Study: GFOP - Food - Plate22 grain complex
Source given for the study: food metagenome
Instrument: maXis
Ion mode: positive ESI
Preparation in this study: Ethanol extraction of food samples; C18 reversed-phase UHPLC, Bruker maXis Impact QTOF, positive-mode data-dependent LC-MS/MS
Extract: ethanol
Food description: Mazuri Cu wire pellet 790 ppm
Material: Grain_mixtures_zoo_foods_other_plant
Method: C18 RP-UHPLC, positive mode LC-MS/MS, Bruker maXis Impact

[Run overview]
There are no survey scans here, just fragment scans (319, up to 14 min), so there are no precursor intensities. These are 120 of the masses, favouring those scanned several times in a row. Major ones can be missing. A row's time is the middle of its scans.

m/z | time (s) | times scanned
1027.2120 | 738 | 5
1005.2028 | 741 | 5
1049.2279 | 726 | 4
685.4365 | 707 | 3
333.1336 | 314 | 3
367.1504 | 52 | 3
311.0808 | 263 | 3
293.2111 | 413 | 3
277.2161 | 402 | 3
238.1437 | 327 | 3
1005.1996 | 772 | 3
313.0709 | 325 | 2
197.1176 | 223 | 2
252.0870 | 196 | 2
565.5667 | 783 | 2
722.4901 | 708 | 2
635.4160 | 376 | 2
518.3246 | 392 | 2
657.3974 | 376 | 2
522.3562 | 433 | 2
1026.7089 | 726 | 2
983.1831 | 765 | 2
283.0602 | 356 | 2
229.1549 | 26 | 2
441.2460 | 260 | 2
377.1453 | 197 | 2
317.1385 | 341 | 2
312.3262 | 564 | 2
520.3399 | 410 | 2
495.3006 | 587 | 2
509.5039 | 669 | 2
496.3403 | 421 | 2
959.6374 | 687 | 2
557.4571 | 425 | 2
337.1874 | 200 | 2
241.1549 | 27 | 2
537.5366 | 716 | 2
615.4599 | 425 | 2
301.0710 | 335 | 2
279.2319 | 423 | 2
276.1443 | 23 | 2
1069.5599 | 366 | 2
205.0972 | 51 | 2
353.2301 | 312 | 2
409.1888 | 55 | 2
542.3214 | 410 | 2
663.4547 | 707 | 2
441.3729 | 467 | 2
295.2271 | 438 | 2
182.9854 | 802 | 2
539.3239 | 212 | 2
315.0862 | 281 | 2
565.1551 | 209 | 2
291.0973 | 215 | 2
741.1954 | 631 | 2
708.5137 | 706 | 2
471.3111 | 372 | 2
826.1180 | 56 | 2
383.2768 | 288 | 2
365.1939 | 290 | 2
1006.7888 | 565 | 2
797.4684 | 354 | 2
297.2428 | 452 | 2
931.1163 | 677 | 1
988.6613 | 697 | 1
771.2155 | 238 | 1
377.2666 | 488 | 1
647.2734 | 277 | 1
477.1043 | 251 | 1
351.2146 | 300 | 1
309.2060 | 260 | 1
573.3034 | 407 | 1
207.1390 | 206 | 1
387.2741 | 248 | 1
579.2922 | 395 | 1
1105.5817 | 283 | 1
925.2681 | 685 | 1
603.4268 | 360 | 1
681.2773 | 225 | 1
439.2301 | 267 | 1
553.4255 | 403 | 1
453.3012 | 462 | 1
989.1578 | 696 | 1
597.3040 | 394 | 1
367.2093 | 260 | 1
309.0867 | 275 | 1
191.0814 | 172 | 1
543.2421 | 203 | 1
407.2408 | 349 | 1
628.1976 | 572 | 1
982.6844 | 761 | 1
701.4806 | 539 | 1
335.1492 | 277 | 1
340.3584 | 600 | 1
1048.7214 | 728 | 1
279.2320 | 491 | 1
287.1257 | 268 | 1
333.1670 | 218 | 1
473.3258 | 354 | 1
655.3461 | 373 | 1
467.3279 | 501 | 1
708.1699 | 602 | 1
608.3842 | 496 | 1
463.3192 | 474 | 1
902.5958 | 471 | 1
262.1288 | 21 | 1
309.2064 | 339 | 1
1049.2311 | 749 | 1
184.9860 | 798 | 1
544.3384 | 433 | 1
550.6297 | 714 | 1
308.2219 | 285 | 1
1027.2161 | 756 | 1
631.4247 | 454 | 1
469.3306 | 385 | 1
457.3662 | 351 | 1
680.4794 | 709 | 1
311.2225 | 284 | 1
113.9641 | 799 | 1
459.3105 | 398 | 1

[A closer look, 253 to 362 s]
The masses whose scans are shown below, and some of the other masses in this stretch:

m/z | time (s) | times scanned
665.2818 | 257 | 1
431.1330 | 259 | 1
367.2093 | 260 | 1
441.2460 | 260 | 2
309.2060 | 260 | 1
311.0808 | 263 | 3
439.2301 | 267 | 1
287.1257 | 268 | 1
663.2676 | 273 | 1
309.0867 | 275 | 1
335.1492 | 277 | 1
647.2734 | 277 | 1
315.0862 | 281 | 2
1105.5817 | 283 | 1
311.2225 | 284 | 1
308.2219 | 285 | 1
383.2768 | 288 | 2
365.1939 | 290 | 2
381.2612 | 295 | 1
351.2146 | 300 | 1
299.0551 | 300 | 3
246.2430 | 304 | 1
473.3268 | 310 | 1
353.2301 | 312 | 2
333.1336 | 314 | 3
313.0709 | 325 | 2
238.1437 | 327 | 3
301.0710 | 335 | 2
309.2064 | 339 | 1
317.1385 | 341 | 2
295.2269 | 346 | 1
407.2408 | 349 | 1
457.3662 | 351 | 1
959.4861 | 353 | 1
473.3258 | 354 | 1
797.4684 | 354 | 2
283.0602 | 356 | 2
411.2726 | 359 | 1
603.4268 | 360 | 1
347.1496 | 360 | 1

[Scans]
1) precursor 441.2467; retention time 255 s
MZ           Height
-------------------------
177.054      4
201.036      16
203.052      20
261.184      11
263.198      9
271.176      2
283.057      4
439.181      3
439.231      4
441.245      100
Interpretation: C21H38NaO8+; most likely C21H38O8 as [M+Na]+. No structure assigned.
Peaks:
441.245 C21H38NaO8+ precursor
263.198 C15H28NaO2+
261.184 C15H26NaO2+
203.052 C6H12NaO6+

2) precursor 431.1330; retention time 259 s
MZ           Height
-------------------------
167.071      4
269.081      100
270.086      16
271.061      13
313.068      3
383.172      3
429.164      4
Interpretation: Tentative composition C22H23O9+.
Structure candidates for C22H22O9 [M+H]+, most likely first:
COc1ccc2c(=O)c(-c3ccc(OC4OC(CO)C(O)C(O)C4O)cc3)coc2c1, p=6%
COc1ccc(-c2cc(=O)oc3cc(OC4OC(CO)C(O)C(O)C4O)ccc23)cc1, p=5%
Ononin, COc1ccc(-c2coc3cc(OC4OC(CO)C(O)C(O)C4O)ccc3c2=O)cc1, p=4%
Cc1ccc(-c2cc(=O)c3c(O)cc(OC4OC(CO)C(O)C(O)C4O)cc3o2)cc1, p=4%
other, p=81%
Peaks:
271.061 C15H11O5+
269.081 C16H13O4+
167.071 C9H11O3+

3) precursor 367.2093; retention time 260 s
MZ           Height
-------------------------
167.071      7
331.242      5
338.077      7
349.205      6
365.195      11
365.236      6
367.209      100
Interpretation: Tentative composition C18H32NaO6+.

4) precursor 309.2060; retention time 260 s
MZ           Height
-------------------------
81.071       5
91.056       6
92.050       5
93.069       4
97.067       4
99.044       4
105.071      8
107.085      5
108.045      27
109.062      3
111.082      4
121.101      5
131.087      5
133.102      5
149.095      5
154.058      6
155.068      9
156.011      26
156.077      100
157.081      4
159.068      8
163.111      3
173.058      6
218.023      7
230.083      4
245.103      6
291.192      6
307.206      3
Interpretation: Tentative composition C18H29O4+. This spectrum alone may not be enough to confirm it.

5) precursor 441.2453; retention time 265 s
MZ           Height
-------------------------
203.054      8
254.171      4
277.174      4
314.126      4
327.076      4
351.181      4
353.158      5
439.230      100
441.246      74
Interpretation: C21H38NaO8+; most likely C21H38O8 as [M+Na]+. No structure assigned.

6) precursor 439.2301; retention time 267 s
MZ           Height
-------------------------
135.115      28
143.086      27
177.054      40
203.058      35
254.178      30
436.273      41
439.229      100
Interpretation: Tentative composition C21H36NaO8+.

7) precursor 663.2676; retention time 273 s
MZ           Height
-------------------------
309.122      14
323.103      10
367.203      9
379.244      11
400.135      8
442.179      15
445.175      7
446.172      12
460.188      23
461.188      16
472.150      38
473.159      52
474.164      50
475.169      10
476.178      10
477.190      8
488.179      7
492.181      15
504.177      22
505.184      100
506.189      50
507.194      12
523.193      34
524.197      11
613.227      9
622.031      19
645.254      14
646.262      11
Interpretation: Tentative composition C34H39N4O10+.
Peaks:
646.262 C34H38N4O9+•
506.189 C24H30N2O10+•
505.184 C24H29N2O10+
504.177 C27H26N3O7+
492.181 C31H26NO5+
474.164 C23H26N2O9+•
473.159 C26H23N3O6+•
472.150 C26H22N3O6+
461.188 C18H29N4O10+
460.188 C26H26N3O5+
446.172 C25H24N3O5+
445.175 C26H25N2O5+
400.135 C16H22N3O9+
367.203 C22H27N2O3+
323.103 C18H15N2O4+
309.122 C15H19NO6+•

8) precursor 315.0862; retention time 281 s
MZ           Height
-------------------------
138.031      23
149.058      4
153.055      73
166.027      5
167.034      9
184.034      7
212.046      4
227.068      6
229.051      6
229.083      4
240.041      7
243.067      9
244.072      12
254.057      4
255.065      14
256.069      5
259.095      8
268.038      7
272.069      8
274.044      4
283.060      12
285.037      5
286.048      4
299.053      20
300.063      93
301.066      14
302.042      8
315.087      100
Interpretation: C17H15O6+; most likely C17H14O6 as [M+H]+. No structure assigned. Likely class: Isoflavonoids.
Peaks:
315.087 C17H15O6+ precursor
300.063 C16H12O6+•
255.065 C15H11O4+ loss of C2H4O2
229.051 C13H9O4+ loss of C4H6O2
167.034 C8H7O4+
153.055 C8H9O3+
138.031 C7H6O3+•

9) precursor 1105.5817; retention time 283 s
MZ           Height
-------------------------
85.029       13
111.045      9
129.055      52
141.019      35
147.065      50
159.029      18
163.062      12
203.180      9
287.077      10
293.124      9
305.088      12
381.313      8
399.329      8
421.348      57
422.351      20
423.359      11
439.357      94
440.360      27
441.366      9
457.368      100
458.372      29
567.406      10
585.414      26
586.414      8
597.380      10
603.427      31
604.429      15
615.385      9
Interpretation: C54H89O23+; most likely C54H88O23 as [M+H]+. No structure assigned. Likely class: Prenol lipids.
Structure candidates for C54H88O23 [M+H]+, most likely first:
Primulic acid, CC1OC(OC2C(OC3CCC4(C)C(CCC5(C)C4CC=C4C6CC(C)(C)CCC6(CO)C(O)CC45C)C3(C)C)OC(C(=O)O)C(OC3OC(COC4OC(CO)C(O)C(O)C4O)C(O)C(O)C3O)C2O)C(O)C(O)C1O, p=8%
CC1OC(OC2C(OC3C(OC4CCC5(C)C(CCC6(C)C5CC=C5C7CC(C)(CO)CC(OC8OC(C)C(O)C(O)C8O)C7(C)CCC56C)C4(C)CO)OC(C(=O)O)C(O)C3O)OC(CO)C(O)C2O)C(O)C(O)C1O, p=3%
CC1OC(OC2C(OC3OC(CO)C(O)C(O)C3OC3OC(CO)C(O)C(O)C3O)OC(C(=O)OC3CCC4(C)C(CCC5(C)C4CC=C4C6CC(C)(C)CCC6(CO)C(O)CC45C)C3(C)C)C(O)C2O)C(O)C(O)C1O, p=3%
other, p=86%
Peaks:
457.368 C30H49O3+
439.357 C30H47O2+
421.348 C30H45O+
305.088 C12H17O9+
293.124 C12H21O8+
287.077 C12H15O8+
203.180 C15H23+
159.029 C6H7O5+
147.065 C6H11O4+
141.019 C6H5O4+
129.055 C6H9O3+
111.045 C6H7O2+
85.029 C4H5O2+

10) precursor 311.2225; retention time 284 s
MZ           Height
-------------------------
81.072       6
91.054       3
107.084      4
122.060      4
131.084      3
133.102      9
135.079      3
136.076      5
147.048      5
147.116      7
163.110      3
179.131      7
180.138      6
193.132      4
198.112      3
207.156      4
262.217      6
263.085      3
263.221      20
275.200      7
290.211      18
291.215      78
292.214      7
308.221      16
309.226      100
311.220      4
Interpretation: Mass differences fit CH4S to 263.221.

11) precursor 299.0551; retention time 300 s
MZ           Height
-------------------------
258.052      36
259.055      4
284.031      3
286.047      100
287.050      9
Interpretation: The ion is C16H11O6+.
Peaks:
286.047 C15H10O6+•
258.052 C14H10O5+•

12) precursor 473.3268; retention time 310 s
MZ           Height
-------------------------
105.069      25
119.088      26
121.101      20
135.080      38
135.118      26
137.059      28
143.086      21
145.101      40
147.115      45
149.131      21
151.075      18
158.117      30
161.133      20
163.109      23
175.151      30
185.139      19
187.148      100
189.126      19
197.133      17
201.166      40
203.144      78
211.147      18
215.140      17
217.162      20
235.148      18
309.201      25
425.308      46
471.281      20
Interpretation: Tentative composition C29H45O5+.
Peaks:
425.308 C28H41O3+ loss of CH4O2
235.148 C18H19+
203.144 C14H19O+
197.133 C15H17+
187.148 C14H19+
161.133 C12H17+
151.075 C9H11O2+
145.101 C11H13+
143.086 C11H11+
137.059 C8H9O2+
135.080 C9H11O+
121.101 C9H13+
105.069 C8H9+

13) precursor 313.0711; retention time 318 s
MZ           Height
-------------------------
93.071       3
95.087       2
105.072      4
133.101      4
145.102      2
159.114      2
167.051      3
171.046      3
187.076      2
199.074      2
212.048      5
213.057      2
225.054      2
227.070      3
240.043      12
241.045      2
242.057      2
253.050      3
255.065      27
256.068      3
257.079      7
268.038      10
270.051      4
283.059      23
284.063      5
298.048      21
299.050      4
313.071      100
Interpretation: C17H13O6+; most likely C17H12O6 as [M+H]+. No structure assigned.

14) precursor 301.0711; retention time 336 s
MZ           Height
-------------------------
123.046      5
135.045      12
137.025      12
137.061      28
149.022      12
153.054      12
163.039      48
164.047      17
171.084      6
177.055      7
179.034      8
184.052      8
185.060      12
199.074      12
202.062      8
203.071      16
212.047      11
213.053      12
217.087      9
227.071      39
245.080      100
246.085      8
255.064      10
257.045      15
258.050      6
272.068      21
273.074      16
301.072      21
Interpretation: The ion is C16H13O6+.
Peaks:
301.072 C16H13O6+ precursor
272.068 C15H12O5+•
257.045 C14H9O5+ loss of C2H4O
245.080 C14H13O4+ loss of C2O2
227.071 C14H11O3+ loss of C2H2O3
217.087 C13H13O3+ loss of C3O3
212.047 C13H8O3+•
203.071 C12H11O3+ loss of C4H2O3
185.060 C12H9O2+
179.034 C9H7O4+
177.055 C10H9O3+
164.047 C9H8O3+•
163.039 C9H7O3+
153.054 C8H9O3+
137.061 C8H9O2+
135.045 C8H7O2+

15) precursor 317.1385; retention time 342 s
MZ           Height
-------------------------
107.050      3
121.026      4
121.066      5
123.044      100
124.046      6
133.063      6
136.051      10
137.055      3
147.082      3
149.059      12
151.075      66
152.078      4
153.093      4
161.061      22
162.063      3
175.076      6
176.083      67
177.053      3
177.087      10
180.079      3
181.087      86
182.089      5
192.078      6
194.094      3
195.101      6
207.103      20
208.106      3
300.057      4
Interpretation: C18H21O5+; most likely C18H20O5 as [M+H]+. No structure assigned.
Structure candidates for C18H20O5 [M+H]+, most likely first:
7-Hydroxy-2',4',5'-trimethoxyisoflavan, COc1cc(OC)c(C2COc3cc(O)ccc3C2)cc1OC, p=36%
COc1ccc(C2COc3cc(O)ccc3C2)c(OC)c1OC, p=15%
other, p=49%
Peaks:
207.103 C12H15O3+
181.087 C10H13O3+
176.083 C11H12O2+•
175.076 C11H11O2+
161.061 C10H9O2+
151.075 C9H11O2+
149.059 C9H9O2+
123.044 C7H7O2+
121.066 C8H9O+

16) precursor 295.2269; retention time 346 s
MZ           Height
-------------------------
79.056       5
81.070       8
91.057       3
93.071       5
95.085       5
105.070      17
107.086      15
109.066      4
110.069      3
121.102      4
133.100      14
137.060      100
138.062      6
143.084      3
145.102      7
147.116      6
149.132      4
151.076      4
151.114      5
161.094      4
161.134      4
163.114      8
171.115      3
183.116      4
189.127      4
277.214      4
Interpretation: Tentative composition C18H31O3+. This spectrum alone may not be enough to confirm it.
Peaks:
151.076 C9H11O2+
147.116 C11H15+
145.102 C11H13+
137.060 C8H9O2+
107.086 C8H11+
105.070 C8H9+
95.085 C7H11+
81.070 C6H9+

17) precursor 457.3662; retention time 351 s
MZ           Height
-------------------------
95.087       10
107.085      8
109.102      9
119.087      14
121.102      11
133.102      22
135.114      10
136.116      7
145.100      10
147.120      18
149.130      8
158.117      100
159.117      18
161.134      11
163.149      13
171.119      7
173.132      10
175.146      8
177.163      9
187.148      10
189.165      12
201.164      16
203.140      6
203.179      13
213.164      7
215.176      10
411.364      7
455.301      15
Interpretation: Fragments with one fitting formula: 173.132 C13H17+, 163.149 C12H19+, 159.117 C12H15+, 133.102 C10H13+, 121.102 C9H13+, 109.102 C8H13+.

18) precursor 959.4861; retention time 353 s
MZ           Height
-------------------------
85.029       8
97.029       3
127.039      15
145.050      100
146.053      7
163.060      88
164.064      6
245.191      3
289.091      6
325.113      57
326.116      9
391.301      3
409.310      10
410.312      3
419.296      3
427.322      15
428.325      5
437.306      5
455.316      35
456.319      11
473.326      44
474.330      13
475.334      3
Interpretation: Tentative composition C47H75O20+.
Peaks:
473.326 C29H45O5+
455.316 C29H43O4+
437.306 C29H41O3+
427.322 C28H43O3+
409.310 C28H41O2+
325.113 C12H21O10+
163.060 C6H11O5+
145.050 C6H9O4+
127.039 C6H7O3+
85.029 C4H5O2+

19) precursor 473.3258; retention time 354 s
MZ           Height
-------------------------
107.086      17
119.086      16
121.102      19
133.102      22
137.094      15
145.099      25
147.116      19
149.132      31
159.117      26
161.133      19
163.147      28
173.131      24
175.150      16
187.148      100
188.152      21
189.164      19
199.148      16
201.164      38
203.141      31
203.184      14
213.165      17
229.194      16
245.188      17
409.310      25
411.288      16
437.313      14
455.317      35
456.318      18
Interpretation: C29H45O5+; most likely C29H44O5 as [M+H]+. No structure assigned.
Peaks:
455.317 C29H43O4+ loss of H2O
409.310 C28H41O2+ loss of CH2O2 + H2O
213.165 C16H21+
201.164 C15H21+
199.148 C15H19+
189.164 C14H21+
187.148 C14H19+
161.133 C12H17+
159.117 C12H15+
149.132 C11H17+
133.102 C10H13+
121.102 C9H13+
119.086 C9H11+
107.086 C8H11+

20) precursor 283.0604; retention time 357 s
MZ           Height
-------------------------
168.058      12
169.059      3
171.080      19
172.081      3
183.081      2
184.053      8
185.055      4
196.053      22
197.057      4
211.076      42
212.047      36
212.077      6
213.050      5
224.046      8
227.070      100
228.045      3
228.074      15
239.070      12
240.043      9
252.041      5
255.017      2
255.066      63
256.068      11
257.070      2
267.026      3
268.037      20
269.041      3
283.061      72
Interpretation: Tentatively 9-O-Methylcoumestrol, COc1ccc2c(c1)oc1c3ccc(O)cc3oc(=O)c21 or a related isomer (C16H10O5, [M+H]+).
Structure candidates for C16H10O5 [M+H]+, most likely first:
9-O-Methylcoumestrol, COc1ccc2c(c1)oc1c3ccc(O)cc3oc(=O)c21, p=27%
3-O-Methylcoumestrol, COc1ccc2c(c1)oc(=O)c1c3ccc(O)cc3oc21, p=13%
8-hydroxy-3-methoxy-[1]benzofuro[3,2-c]chromen-6-one, COc1ccc2c(c1)oc(=O)c1c3cc(O)ccc3oc21, p=9%
other, p=51%
Peaks:
283.061 C16H11O5+ precursor
268.037 C15H8O5+•
255.066 C15H11O4+ loss of CO
239.070 C15H11O3+ loss of CO2
227.070 C14H11O3+ loss of C2O2
212.047 C13H8O3+•
211.076 C14H11O2+ loss of C2O3
196.053 C13H8O2+•
168.058 C12H8O+•

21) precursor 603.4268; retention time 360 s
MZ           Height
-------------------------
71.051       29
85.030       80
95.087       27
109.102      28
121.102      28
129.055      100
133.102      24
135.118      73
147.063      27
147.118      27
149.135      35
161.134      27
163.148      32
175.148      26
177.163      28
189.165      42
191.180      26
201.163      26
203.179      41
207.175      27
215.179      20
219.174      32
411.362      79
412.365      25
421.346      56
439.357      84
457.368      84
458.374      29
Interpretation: C36H59O7+; most likely C36H58O7 as [M+H]+. No structure assigned.
Peaks:
457.368 C30H49O3+
439.357 C30H47O2+
219.174 C15H23O+
207.175 C14H23O+
203.179 C15H23+
191.180 C14H23+
189.165 C14H21+
175.148 C13H19+
163.148 C12H19+
161.134 C12H17+
147.118 C11H15+
135.118 C10H15+
133.102 C10H13+
129.055 C6H9O3+
121.102 C9H13+
109.102 C8H13+
85.030 C4H5O2+

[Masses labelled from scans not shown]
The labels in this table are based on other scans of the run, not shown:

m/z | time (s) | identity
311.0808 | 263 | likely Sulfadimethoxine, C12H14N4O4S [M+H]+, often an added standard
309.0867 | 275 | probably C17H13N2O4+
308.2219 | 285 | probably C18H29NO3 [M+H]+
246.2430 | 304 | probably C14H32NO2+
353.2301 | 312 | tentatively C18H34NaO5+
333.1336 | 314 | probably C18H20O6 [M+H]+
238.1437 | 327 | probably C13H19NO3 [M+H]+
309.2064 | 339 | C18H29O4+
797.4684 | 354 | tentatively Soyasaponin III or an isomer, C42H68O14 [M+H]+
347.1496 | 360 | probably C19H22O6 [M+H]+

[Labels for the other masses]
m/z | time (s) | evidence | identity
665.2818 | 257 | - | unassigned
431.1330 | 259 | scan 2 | tentatively C22H23O9+
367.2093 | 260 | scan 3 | tentatively C18H32NaO6+
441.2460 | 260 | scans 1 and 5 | probably C21H38O8 [M+Na]+
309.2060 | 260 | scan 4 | tentatively C18H29O4+
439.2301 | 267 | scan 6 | tentatively C21H36NaO8+
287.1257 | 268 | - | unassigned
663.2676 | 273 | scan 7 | tentatively C34H39N4O10+
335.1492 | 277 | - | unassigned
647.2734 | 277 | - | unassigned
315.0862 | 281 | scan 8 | probably C17H14O6 [M+H]+
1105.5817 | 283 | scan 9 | probably C54H88O23 [M+H]+
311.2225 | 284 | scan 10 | unassigned
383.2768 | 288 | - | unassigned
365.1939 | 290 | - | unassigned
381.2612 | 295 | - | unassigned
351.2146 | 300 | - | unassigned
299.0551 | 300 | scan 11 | C16H11O6+
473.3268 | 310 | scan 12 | tentatively C29H45O5+
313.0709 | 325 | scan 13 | probably C17H12O6 [M+H]+
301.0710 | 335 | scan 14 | C16H13O6+
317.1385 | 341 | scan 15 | probably C18H20O5 [M+H]+
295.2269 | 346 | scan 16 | tentatively C18H31O3+
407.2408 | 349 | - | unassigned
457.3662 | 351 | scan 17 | unassigned
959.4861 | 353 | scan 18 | tentatively C47H75O20+
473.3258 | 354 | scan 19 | probably C29H44O5 [M+H]+
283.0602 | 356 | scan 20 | tentatively 9-O-Methylcoumestrol or an isomer, C16H10O5 [M+H]+
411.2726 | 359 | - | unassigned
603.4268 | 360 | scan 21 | probably C36H58O7 [M+H]+